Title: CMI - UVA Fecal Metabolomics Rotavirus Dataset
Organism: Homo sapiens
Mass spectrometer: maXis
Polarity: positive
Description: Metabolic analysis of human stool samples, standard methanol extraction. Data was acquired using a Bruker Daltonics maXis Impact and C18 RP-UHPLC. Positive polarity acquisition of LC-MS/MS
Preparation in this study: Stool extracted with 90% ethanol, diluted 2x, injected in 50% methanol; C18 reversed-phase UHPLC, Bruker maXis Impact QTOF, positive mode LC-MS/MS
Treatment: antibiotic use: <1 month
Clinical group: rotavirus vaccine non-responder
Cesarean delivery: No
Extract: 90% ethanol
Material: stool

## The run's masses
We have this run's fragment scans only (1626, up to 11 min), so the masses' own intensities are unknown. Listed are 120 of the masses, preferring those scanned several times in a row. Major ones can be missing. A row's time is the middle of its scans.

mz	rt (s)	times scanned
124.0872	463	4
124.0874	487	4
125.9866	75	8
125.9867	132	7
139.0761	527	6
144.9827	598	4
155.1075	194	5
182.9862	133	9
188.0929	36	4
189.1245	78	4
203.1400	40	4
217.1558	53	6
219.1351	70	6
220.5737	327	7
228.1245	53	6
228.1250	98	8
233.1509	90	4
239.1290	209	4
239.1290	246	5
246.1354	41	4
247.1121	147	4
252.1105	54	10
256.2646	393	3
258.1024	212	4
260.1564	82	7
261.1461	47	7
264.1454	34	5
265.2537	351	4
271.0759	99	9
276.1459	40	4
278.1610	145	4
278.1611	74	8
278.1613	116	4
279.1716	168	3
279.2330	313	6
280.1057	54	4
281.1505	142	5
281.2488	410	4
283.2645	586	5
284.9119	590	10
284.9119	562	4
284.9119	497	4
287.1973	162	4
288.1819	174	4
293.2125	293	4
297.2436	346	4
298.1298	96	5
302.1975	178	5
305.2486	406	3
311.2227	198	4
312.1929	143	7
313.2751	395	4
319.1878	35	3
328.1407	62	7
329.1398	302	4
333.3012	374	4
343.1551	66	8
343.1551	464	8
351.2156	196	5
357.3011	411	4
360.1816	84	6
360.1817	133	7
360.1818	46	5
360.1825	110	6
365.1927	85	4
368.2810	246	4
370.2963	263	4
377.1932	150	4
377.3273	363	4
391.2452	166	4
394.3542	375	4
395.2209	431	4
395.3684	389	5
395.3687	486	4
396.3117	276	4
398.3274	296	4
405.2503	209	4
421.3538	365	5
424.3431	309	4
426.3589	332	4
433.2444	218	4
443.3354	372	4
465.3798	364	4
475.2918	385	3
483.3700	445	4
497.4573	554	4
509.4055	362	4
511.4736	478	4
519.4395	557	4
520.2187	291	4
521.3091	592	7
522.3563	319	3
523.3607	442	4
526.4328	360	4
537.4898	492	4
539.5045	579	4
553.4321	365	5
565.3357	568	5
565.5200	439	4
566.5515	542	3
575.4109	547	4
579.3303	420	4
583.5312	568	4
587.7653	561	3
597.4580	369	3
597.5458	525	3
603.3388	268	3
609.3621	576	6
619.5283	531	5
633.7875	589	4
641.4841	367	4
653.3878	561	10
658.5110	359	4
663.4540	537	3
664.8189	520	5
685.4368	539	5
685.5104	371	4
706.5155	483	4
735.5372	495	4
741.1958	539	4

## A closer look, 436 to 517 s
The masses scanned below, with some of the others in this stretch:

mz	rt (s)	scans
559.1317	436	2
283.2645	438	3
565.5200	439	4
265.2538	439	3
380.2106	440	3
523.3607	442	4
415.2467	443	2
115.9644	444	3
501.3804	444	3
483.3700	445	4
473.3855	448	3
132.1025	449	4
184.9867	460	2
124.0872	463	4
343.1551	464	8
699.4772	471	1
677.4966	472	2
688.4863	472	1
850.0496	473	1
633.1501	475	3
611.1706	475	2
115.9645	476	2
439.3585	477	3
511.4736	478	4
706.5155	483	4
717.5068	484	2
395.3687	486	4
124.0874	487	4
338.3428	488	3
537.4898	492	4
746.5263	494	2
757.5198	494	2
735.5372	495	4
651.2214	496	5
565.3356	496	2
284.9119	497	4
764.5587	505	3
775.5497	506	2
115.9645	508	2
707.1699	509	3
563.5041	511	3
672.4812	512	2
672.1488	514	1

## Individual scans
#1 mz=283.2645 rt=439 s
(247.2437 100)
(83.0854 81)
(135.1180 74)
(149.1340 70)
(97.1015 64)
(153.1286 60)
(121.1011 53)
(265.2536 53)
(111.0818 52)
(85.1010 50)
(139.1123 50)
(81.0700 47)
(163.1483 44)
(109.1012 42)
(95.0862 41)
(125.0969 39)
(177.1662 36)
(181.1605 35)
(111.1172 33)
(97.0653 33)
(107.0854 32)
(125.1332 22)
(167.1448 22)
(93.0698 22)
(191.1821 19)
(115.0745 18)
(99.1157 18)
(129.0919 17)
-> Ion formula C18H35O2+; adduct and structure open. Possibly formed in the source. Confidence 1.00.
Annotated peaks: 81.0700 = C6H9+; 83.0854 = C6H11+; 85.1010 = C6H13+; 93.0698 = C7H9+; 95.0862 = C7H11+; 97.0653 = C6H9O+; 97.1015 = C7H13+; 107.0854 = C8H11+; 109.1012 = C8H13+; 111.1172 = C8H15+; 121.1011 = C9H13+; 125.0969 = C8H13O+; 125.1332 = C9H17+; 129.0919 = C7H13O2+; 135.1180 = C10H15+; 139.1123 = C9H15O+; 153.1286 = C10H17O+; 247.2437 = C18H31+ (2 H2O lost); 265.2536 = C18H33O+ (H2O lost)

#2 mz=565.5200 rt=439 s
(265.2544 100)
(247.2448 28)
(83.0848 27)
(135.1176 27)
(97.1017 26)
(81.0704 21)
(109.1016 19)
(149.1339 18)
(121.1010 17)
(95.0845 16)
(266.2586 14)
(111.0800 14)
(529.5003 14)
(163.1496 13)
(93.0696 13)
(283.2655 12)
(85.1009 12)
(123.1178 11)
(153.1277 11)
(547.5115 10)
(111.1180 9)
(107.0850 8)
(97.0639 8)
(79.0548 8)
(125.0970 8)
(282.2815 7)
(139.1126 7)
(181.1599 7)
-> Ion formula C36H69O4+; adduct and structure open. Confidence 1.00. Likely class: Fatty Acyls.
Annotated peaks: 79.0548 = C6H7+; 81.0704 = C6H9+; 83.0848 = C6H11+; 85.1009 = C6H13+; 93.0696 = C7H9+; 97.1017 = C7H13+; 107.0850 = C8H11+; 109.1016 = C8H13+; 111.0800 = C7H11O+; 111.1180 = C8H15+; 121.1010 = C9H13+; 123.1178 = C9H15+; 125.0970 = C8H13O+; 135.1176 = C10H15+; 139.1126 = C9H15O+; 153.1277 = C10H17O+; 181.1599 = C12H21O+; 265.2544 = C18H33O+; 283.2655 = C18H35O2+; 529.5003 = C36H65O2+ (2 H2O lost); 547.5115 = C36H67O3+ (H2O lost)

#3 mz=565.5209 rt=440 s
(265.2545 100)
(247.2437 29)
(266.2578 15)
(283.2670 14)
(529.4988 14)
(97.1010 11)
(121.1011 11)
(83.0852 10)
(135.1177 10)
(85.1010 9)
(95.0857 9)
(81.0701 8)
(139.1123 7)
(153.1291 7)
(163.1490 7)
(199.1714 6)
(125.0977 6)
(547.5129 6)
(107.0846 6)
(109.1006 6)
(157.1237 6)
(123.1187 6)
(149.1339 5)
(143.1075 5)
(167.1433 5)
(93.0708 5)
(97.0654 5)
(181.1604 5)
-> Ion formula C36H69O4+; adduct and structure open. Confidence 1.00. Likely class: Fatty Acyls.
Annotated peaks: 81.0701 = C6H9+; 83.0852 = C6H11+; 85.1010 = C6H13+; 93.0708 = C7H9+; 95.0857 = C7H11+; 97.0654 = C6H9O+; 97.1010 = C7H13+; 109.1006 = C8H13+; 121.1011 = C9H13+; 135.1177 = C10H15+; 139.1123 = C9H15O+; 143.1075 = C8H15O2+; 163.1490 = C12H19+; 167.1433 = C11H19O+; 247.2437 = C18H31+; 265.2545 = C18H33O+; 529.4988 = C36H65O2+ (2 H2O lost); 547.5129 = C36H67O3+ (H2O lost)

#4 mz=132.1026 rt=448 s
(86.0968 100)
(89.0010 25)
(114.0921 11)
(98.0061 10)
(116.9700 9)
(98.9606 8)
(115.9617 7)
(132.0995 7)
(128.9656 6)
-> C6H14NO2+; most likely C6H13NO2 as [M+H]+. No structure assigned. Confidence 0.99.
Annotated peaks: 86.0968 = C5H12N+ (CH2O2 lost); 114.0921 = C6H12NO+ (H2O lost)
Ranked candidates for C6H13NO2 [M+H]+: 0.18 Isoleucine, CCC(C)C(N)C(=O)O; 0.04 Leucine, CC(C)CC(N)C(=O)O; 0.78 something else

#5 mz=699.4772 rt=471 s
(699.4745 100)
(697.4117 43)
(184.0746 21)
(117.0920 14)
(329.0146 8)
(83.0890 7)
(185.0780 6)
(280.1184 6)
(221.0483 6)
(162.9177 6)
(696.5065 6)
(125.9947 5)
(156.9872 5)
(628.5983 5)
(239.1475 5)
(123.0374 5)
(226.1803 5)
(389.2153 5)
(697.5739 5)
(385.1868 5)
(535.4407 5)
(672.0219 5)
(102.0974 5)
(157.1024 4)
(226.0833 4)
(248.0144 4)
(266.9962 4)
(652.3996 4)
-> Small ions: 157.1024 C12H13+, 117.0920 C6H13O2+. No confident formula. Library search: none.

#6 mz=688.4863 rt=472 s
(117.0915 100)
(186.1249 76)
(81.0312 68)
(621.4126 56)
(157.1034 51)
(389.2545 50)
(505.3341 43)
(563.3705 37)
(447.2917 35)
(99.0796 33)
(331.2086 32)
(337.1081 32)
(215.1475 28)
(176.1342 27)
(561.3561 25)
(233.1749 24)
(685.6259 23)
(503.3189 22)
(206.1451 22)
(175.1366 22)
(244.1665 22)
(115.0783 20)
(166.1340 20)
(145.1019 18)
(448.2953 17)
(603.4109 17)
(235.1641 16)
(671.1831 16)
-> Small ions: 166.1340 C9H16N3+, 145.1019 C11H13+, 117.0915 C6H13O2+. No confident formula. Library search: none.

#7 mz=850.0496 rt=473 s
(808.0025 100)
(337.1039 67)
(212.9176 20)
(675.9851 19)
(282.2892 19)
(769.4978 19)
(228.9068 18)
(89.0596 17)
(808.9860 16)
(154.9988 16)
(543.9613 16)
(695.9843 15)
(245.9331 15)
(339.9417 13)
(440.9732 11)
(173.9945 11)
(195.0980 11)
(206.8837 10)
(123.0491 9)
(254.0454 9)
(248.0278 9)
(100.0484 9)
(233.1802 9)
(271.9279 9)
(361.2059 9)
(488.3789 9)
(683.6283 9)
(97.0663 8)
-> Precursor loses C3H6 to 808.0025. Small ions: 89.0596 C4H9O2+. No confident formula. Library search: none.

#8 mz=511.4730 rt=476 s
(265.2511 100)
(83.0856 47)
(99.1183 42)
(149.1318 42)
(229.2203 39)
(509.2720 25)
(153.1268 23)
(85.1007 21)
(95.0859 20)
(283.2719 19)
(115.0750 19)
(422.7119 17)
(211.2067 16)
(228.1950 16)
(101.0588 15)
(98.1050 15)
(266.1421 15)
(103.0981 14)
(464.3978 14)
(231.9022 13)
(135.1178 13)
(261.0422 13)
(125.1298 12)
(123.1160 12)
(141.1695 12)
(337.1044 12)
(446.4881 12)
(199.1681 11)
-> Best ion formula, uncertain: C32H63O4+. This scan alone may not settle the call.

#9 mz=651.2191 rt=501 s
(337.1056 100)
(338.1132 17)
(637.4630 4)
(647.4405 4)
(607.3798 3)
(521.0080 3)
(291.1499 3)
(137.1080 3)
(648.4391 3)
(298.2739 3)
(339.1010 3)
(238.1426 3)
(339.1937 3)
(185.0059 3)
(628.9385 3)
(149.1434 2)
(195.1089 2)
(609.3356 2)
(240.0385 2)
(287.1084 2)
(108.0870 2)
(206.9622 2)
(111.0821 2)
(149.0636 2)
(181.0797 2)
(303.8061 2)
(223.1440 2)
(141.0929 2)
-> Best ion formula, uncertain: C36H36NaO10+. Confidence 0.57.
Annotated peaks: 337.1056 = C18H18NaO5+; 338.1132 = C18H19NaO5+•

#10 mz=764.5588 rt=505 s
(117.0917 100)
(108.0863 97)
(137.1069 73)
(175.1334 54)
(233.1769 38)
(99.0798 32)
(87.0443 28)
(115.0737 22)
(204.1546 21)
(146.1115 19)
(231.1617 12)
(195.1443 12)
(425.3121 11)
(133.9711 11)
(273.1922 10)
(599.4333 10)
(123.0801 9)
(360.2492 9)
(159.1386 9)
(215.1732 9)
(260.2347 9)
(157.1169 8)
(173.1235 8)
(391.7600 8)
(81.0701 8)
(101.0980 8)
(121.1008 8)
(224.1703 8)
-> Small ions: 159.1386 C9H19O2+, 137.1069 C8H13N2+, 121.1008 C9H13+, 117.0917 C6H13O2+, 87.0443 C4H7O2+, 81.0701 C6H9+. No confident formula. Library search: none.

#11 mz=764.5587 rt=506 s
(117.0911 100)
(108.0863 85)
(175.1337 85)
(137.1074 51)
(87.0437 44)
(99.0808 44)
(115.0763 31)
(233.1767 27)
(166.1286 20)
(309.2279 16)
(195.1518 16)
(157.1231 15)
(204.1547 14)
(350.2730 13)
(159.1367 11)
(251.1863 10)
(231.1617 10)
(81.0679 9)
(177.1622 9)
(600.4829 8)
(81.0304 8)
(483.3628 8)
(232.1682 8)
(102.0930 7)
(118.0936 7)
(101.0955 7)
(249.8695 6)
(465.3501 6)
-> Small ions: 157.1231 C9H17O2+, 137.1074 C8H13N2+, 115.0763 C6H11O2+, 99.0808 C6H11O+, 87.0437 C4H7O2+. No confident formula. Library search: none.

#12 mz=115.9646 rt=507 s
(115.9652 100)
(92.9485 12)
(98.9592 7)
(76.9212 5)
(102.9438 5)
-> Likely inorganic or metal-containing ion. Confidence 0.65.

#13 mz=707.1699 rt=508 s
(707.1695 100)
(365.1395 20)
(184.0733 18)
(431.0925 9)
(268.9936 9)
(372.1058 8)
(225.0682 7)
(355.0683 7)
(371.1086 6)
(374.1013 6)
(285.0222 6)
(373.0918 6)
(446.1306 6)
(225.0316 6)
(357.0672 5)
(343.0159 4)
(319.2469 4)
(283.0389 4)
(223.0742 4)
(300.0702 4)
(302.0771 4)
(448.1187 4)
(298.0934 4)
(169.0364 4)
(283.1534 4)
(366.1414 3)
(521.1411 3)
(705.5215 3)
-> Level 4: C22H35N4O20P | [M+H]+.
Annotated peaks: 169.0364 = C5H5N4O3+; 184.0733 = C5H15NO4P+; 225.0682 = C11H14O3P+; 298.0934 = C13H16NO7+; 707.1695 = C22H36N4O20P+ (precursor)

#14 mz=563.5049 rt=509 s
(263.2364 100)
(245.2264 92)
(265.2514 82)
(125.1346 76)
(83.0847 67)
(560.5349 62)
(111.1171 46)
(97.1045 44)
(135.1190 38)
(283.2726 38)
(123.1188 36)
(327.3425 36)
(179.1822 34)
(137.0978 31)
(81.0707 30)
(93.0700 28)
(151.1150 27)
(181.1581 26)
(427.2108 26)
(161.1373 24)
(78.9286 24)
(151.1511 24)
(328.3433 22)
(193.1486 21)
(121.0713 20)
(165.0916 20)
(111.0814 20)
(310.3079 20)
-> Best ion formula, uncertain: C36H67O4+. Some main peaks are unassigned, so the spectrum may be mixed.

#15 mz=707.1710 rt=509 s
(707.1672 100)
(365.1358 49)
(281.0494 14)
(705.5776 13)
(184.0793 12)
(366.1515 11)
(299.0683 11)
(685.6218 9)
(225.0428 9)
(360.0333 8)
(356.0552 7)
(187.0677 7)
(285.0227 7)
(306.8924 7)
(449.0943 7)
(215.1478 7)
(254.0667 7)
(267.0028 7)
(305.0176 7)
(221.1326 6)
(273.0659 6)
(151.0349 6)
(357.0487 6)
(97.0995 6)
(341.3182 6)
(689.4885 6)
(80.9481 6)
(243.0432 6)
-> No confident formula. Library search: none.

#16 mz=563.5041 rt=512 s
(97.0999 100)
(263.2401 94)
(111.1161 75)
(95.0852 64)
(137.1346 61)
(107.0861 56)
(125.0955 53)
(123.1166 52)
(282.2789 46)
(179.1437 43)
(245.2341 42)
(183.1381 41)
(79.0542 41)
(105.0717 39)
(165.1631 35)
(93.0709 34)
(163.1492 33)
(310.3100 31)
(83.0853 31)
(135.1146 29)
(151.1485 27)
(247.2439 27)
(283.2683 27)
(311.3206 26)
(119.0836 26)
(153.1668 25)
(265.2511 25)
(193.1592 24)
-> Best ion formula, uncertain: C36H67O4+. This scan alone may not settle the call.

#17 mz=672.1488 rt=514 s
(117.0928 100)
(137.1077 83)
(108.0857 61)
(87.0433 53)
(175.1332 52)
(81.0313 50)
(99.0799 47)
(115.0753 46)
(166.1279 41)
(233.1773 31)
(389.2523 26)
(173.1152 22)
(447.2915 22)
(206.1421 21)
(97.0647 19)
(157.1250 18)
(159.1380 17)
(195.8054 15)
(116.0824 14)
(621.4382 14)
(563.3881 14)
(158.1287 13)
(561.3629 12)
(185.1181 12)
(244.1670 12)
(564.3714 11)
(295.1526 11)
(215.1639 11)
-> Small ions: 158.1287 C7H16N3O+, 137.1077 C8H13N2+. No confident formula. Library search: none.

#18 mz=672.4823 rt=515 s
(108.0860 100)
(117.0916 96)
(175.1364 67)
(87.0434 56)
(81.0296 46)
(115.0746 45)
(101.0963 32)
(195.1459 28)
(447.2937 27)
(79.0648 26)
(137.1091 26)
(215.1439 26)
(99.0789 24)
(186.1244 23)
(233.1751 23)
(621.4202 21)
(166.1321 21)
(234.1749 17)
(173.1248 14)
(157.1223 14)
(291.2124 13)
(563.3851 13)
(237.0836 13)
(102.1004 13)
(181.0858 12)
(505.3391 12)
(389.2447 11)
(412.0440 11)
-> Small ions: 117.0916 C6H13O2+, 87.0434 C4H7O2+. No confident formula. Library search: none.

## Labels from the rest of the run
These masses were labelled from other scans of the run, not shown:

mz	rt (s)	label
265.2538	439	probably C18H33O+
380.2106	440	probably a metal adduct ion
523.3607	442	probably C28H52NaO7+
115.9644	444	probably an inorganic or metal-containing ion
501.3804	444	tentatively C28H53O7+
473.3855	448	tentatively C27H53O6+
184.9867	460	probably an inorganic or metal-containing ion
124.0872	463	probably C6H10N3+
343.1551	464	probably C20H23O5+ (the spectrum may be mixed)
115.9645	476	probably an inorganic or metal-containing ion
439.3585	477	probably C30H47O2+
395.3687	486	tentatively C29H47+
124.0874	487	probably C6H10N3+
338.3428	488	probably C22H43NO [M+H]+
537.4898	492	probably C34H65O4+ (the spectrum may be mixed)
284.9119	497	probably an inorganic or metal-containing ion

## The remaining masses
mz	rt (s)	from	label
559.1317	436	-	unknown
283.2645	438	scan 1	C18H35O2+
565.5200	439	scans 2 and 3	C36H69O4+
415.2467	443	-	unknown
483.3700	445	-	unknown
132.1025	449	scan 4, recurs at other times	probably C6H13NO2 [M+H]+ (perhaps background, or a peak's tail)
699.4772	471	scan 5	unknown
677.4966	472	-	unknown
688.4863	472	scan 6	unknown
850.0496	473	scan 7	unknown
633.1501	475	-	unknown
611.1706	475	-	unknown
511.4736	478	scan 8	tentatively C32H63O4+
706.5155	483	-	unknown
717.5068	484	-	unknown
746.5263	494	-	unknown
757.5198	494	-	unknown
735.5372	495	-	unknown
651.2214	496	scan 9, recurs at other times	tentatively C36H36NaO10+ (perhaps background, or a peak's tail)
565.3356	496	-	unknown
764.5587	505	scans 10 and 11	unknown
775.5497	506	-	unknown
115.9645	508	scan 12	probably an inorganic or metal-containing ion
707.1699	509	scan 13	probably C22H35N4O20P [M+H]+
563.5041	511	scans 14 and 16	tentatively C36H67O4+ (the spectrum may be mixed)
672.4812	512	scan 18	unknown
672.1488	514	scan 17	unknown